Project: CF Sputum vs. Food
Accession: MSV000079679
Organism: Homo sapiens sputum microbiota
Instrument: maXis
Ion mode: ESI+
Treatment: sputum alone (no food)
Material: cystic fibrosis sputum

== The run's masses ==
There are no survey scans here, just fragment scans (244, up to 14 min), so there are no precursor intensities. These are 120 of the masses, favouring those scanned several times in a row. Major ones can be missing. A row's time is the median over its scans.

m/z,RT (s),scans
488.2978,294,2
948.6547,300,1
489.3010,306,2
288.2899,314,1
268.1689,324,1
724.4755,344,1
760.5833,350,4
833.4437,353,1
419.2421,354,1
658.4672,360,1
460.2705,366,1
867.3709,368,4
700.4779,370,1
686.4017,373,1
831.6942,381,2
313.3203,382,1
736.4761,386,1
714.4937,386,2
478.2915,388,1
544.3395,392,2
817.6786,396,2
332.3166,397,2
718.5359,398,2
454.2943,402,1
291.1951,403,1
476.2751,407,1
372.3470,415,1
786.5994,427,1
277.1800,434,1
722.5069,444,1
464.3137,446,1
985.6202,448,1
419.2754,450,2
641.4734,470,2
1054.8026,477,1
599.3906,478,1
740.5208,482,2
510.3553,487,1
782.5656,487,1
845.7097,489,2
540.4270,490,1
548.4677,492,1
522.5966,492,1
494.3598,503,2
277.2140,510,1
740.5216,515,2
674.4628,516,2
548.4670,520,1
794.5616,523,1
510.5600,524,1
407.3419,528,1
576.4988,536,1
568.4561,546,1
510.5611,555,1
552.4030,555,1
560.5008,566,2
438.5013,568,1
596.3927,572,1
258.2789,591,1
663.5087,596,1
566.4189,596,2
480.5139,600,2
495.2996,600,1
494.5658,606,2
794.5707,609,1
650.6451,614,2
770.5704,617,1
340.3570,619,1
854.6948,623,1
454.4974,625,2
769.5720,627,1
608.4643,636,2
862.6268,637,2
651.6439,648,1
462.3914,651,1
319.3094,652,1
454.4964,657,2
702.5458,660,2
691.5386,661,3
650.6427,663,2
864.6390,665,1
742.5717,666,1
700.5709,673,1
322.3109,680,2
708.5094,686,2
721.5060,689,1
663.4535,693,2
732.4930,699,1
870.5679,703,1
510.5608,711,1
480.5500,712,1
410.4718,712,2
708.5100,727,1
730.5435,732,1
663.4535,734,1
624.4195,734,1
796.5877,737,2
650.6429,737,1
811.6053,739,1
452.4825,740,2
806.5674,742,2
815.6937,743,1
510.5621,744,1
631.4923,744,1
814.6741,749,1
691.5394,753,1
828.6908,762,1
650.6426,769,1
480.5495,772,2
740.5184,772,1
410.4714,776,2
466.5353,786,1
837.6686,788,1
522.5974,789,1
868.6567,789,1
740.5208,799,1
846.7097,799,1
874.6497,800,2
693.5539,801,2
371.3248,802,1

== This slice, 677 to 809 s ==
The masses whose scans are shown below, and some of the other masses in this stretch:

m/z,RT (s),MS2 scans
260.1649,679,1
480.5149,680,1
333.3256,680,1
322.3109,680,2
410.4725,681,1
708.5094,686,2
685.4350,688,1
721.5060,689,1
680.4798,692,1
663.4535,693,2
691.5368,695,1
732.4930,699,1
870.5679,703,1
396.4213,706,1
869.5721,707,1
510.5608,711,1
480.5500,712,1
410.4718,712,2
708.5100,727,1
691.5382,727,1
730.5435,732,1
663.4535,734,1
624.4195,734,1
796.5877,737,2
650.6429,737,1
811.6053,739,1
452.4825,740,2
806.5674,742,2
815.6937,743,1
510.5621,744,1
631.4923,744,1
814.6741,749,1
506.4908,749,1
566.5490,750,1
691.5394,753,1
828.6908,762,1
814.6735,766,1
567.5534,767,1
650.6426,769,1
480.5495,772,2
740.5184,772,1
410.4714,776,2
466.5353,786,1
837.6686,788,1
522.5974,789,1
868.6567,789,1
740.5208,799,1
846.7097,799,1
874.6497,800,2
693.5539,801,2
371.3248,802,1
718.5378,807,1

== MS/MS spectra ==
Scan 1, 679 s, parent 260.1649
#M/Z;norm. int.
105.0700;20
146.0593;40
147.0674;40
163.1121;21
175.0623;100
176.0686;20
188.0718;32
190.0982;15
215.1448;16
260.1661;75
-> Likely 2-heptyl-3-hydroxy-4(1H)-Quinolone, CCCCCCCc1nc2ccccc2c(O)c1O or a close isomer (C16H21NO2, [M+H]+). Class: Quinolines and derivatives.
Peaks:
  m/z 105.0700 C8H9+ loss of C8H13NO2
  m/z 146.0593 C9H8NO+ loss of C7H14O
  m/z 147.0674 C9H9NO+•
  m/z 163.1121 C11H15O+ loss of C5H7NO
  m/z 175.0623 C10H9NO2+•
  m/z 188.0718 C11H10NO2+ loss of C5H12
  m/z 190.0982 C12H14O2+•
  m/z 260.1661 precursor
Candidates for C16H21NO2 [M+H]+, with the chance of each:
  2-heptyl-3-hydroxy-4(1H)-Quinolone, CCCCCCCc1nc2ccccc2c(O)c1O 0.43
  not listed 0.57

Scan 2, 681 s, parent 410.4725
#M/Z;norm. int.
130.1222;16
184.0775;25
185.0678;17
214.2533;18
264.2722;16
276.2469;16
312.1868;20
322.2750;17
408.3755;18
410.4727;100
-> Tentative composition C28H60N+. This scan alone may not settle the call. Much of the strong signal is not assigned to this ion.

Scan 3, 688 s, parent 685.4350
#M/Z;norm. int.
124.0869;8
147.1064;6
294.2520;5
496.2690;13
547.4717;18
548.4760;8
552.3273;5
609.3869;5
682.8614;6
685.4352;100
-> Composition C42H63NaO4P+; not identified further. Another ion of the same compound would help confirm this.

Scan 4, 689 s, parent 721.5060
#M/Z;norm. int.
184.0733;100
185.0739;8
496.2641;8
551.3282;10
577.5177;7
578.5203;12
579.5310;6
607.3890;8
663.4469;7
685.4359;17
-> Tentative composition C44H70N2O4P+. Another ion of the same compound would help confirm this.
Peaks:
  m/z 496.2641 C29H39NO4P+
  m/z 551.3282 C34H48O4P+ loss of C10H22N2
  m/z 578.5203 C39H66N2O+•
  m/z 607.3890 C38H56O4P+ loss of C6H14N2

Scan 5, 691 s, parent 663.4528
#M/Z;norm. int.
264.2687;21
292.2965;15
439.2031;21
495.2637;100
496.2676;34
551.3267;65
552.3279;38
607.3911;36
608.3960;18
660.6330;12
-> Composition C42H64O4P+; not identified further.

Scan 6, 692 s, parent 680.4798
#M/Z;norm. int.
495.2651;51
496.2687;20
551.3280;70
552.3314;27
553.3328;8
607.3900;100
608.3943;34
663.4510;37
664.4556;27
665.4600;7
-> Likely Tris(2,4-di-tert-butylphenyl)phosphate, CC(C)(C)c1ccc(OP(=O)(Oc2ccc(C(C)(C)C)cc2C(C)(C)C)Oc2ccc(C(C)(C)C)cc2C(C)(C)C)c(C(C)(C)C)c1 or a close isomer (C42H63O4P, [M+NH4]+). Class: Organic phosphoric acids and derivatives.
Peaks:
  m/z 495.2651 C30H40O4P+ loss of C12H27N
  m/z 551.3280 C34H48O4P+ loss of C8H19N
  m/z 607.3900 C38H56O4P+ loss of C4H11N
Candidates for C42H63O4P [M+NH4]+, with the chance of each:
  Tris(2,4-di-tert-butylphenyl)phosphate, CC(C)(C)c1ccc(OP(=O)(Oc2ccc(C(C)(C)C)cc2C(C)(C)C)Oc2ccc(C(C)(C)C)cc2C(C)(C)C)c(C(C)(C)C)c1 0.37
  not listed 0.63

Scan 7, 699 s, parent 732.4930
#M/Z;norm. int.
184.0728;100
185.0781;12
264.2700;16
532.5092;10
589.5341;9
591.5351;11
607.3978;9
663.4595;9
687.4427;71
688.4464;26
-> [M+H]+ of PC O-34:8, C42H70NO7P (rule-based lipid annotation). Sum composition; the individual chains are not resolved.
Peaks:
  m/z 264.2700 C18H34N+
  m/z 532.5092 C35H66NO2+ loss of C7H5O5P
  m/z 687.4427 C40H64O7P+ loss of C2H7N

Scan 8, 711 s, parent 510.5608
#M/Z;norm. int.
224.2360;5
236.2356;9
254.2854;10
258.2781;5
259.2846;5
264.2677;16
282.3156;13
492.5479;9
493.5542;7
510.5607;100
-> Tentative composition C34H72NO+.

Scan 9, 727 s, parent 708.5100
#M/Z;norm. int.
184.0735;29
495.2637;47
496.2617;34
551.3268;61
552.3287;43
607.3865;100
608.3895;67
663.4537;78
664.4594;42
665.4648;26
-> Losses from the precursor: C2H7N to 663.4537.

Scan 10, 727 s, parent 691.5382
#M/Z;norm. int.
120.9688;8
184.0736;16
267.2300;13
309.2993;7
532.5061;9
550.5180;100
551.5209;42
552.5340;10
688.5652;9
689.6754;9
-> Tentative composition C37H76N2O7P+.
Peaks:
  m/z 120.9688 C2H2O4P+
  m/z 550.5180 C35H68NO3+ loss of C2H8NO4P
  m/z 552.5340 C35H70NO3+ loss of C2H6NO4P

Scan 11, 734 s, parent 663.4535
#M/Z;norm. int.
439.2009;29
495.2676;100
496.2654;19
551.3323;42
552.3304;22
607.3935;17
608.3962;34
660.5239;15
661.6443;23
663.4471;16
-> Likely Tris(2,4-di-tert-butylphenyl)phosphate, CC(C)(C)c1ccc(OP(=O)(Oc2ccc(C(C)(C)C)cc2C(C)(C)C)Oc2ccc(C(C)(C)C)cc2C(C)(C)C)c(C(C)(C)C)c1 or a close isomer (C42H63O4P, [M+H]+).

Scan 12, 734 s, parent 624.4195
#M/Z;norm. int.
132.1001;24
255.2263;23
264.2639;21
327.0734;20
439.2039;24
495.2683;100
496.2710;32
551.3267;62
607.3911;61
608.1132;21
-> Unknown.

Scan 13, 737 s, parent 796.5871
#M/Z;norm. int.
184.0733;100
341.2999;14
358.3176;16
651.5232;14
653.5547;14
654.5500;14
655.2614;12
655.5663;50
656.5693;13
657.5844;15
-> Composition C45H83NO8P+; not identified further. Class: Glycerophospholipids.
Peaks:
  m/z 653.5547 C43H73O4+
  m/z 655.5663 C43H75O4+ loss of C2H8NO4P
  m/z 657.5844 C43H77O4+ loss of C2H6NO4P

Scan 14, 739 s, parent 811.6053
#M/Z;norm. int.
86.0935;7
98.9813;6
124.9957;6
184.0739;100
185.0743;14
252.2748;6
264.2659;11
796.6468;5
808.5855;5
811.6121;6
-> A weak lead: PC 38:4, C46H84NO8P, [M+H]+. The selected precursor is its M+1 isotope peak.

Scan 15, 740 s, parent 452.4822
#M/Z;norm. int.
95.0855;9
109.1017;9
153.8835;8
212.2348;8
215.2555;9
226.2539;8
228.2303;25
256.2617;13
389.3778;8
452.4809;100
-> Tentative composition C30H62NO+. This scan alone may not settle the call.

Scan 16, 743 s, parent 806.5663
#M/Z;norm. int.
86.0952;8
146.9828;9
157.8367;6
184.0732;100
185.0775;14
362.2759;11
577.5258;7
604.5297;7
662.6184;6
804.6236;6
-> A weak lead: PC 38:6, C46H80NO8P, [M+H]+.
Peaks:
  m/z 604.5297 C38H70NO4+

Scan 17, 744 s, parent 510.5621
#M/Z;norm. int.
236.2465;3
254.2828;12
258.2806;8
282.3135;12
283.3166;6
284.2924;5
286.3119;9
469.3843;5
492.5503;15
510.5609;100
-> Tentative composition C34H72NO+.

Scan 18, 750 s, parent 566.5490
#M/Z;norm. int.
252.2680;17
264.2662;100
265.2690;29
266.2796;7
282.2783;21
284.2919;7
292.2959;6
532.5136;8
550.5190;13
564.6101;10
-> Composition C36H72NO3+; not identified further.

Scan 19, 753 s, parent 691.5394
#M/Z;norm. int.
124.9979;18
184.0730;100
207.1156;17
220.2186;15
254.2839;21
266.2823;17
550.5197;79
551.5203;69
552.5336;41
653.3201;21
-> Losses from the precursor: C2H8NO4P to 550.5197.

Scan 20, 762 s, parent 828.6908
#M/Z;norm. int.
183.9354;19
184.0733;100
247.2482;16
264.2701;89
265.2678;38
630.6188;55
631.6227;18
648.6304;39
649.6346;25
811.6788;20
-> Losses from the precursor: C6H12O6 to 648.6304.

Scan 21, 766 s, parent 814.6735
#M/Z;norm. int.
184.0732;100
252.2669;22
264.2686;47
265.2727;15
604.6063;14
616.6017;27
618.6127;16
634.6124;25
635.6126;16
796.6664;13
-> Losses from the precursor: H2O to 796.6664, C6H12O6 to 634.6124.

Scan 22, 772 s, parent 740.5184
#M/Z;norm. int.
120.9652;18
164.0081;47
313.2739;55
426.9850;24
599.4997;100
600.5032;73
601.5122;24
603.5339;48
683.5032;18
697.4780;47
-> Tentative composition C39H76NNaO8P+. Class: Glycerophospholipids.
Peaks:
  m/z 164.0081 C2H8NNaO4P+
  m/z 313.2739 C19H37O3+
  m/z 599.4997 C37H68NaO4+ loss of C2H8NO4P
  m/z 603.5339 C37H72NaO4+ loss of C2H4NO4P
  m/z 697.4780 C37H71NaO8P+ loss of C2H5N

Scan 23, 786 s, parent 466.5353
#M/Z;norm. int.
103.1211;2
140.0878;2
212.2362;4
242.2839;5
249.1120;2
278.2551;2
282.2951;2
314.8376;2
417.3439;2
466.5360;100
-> Tentative composition C32H68N+.

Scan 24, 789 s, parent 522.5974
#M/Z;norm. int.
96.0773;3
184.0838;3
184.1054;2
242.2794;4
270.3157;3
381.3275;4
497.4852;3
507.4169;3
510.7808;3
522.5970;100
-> Tentative composition C36H76N+.

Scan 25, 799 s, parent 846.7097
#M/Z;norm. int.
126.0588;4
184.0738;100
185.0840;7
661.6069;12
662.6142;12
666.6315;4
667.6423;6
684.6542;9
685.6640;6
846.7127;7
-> Tentative composition C48H98N2O7P+. The selected precursor is its M+1 isotope peak.

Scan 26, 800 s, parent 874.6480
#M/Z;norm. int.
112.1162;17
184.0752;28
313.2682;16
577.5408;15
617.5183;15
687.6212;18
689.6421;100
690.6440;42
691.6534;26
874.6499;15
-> Fragments are those of a phosphatidylserine. Mass fits PS 42:1, C48H92NO10P, as [M+H]+. Only the total of carbons and double bonds is known.
Peaks:
  m/z 689.6421 C45H85O4+ loss of C3H8NO6P
  m/z 874.6499 precursor

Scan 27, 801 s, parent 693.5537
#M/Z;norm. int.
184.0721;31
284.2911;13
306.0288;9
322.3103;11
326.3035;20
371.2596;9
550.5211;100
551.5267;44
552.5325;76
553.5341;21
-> Composition C37H78N2O7P+; not identified further. This scan alone may not settle the call.

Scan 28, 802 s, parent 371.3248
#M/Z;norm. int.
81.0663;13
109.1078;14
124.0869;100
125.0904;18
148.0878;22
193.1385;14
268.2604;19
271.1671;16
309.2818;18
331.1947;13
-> Fragments with one fitting formula: 124.0869 C6H10N3+.

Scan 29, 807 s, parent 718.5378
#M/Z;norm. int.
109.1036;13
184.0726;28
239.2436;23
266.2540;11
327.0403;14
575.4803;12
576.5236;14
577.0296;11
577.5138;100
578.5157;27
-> Composition C39H77NO8P+; not identified further.

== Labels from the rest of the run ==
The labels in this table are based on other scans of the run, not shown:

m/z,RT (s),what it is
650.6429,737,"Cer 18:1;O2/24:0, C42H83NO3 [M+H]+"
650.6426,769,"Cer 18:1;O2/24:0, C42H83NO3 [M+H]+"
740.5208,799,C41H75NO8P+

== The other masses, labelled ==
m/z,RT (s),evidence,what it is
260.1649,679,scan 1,"likely 2-heptyl-3-hydroxy-4(1H)-Quinolone or an isomer, C16H21NO2 [M+H]+"
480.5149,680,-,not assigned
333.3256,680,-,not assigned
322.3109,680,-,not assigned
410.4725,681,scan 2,tentatively C28H60N+ (the spectrum may be mixed)
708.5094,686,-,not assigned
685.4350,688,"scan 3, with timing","probably [M+Na]+ of the molecule that gives 680.4798 (likely Tris(2,4-di-tert-butylphenyl)phosphate or an isomer), usually a lab contaminant"
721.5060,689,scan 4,tentatively C44H70N2O4P+
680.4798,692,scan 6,"likely Tris(2,4-di-tert-butylphenyl)phosphate or an isomer, C42H63O4P [M+NH4]+, usually a lab contaminant"
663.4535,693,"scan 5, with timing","probably [M+H]+ of the molecule that gives 680.4798 (likely Tris(2,4-di-tert-butylphenyl)phosphate or an isomer), usually a lab contaminant"
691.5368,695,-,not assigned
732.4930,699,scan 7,"PC O-34:8, C42H70NO7P [M+H]+"
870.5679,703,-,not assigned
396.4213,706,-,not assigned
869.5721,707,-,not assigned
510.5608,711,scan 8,tentatively C34H72NO+
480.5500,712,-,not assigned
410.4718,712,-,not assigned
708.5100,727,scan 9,not assigned
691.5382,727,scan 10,tentatively C37H76N2O7P+
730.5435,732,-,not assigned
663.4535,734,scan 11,"likely Tris(2,4-di-tert-butylphenyl)phosphate or an isomer, C42H63O4P [M+H]+, usually a lab contaminant"
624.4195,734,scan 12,not assigned
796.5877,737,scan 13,C45H83NO8P+
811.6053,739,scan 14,perhaps an isotope peak of C46H85NO8P+
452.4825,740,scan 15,tentatively C30H62NO+
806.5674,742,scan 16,"tentatively PC 38:6, C46H80NO8P [M+H]+"
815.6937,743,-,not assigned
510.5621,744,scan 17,tentatively C34H72NO+
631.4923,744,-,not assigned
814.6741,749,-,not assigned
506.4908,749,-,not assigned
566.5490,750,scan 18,probably C36H72NO3+
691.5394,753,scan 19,not assigned
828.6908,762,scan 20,not assigned
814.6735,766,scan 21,not assigned
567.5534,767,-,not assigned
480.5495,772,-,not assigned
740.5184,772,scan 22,tentatively C39H76NNaO8P+
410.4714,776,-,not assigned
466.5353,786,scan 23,tentatively C32H68N+
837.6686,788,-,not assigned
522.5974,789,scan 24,tentatively C36H76N+
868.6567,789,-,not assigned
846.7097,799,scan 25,perhaps an isotope peak of C48H98N2O7P+
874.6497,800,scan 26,"PS 42:1, C48H92NO10P [M+H]+"
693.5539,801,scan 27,probably C37H78N2O7P+
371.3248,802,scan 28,not assigned
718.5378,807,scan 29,probably C39H77NO8P+

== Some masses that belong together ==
- At 692 s, 3 masses probably come from one molecule, likely Tris(2,4-di-tert-butylphenyl)phosphate or an isomer (C42H63O4P), usually a lab contaminant: 680.4798 [M+NH4]+, 663.4535 [M+H]+ and 685.4350 [M+Na]+.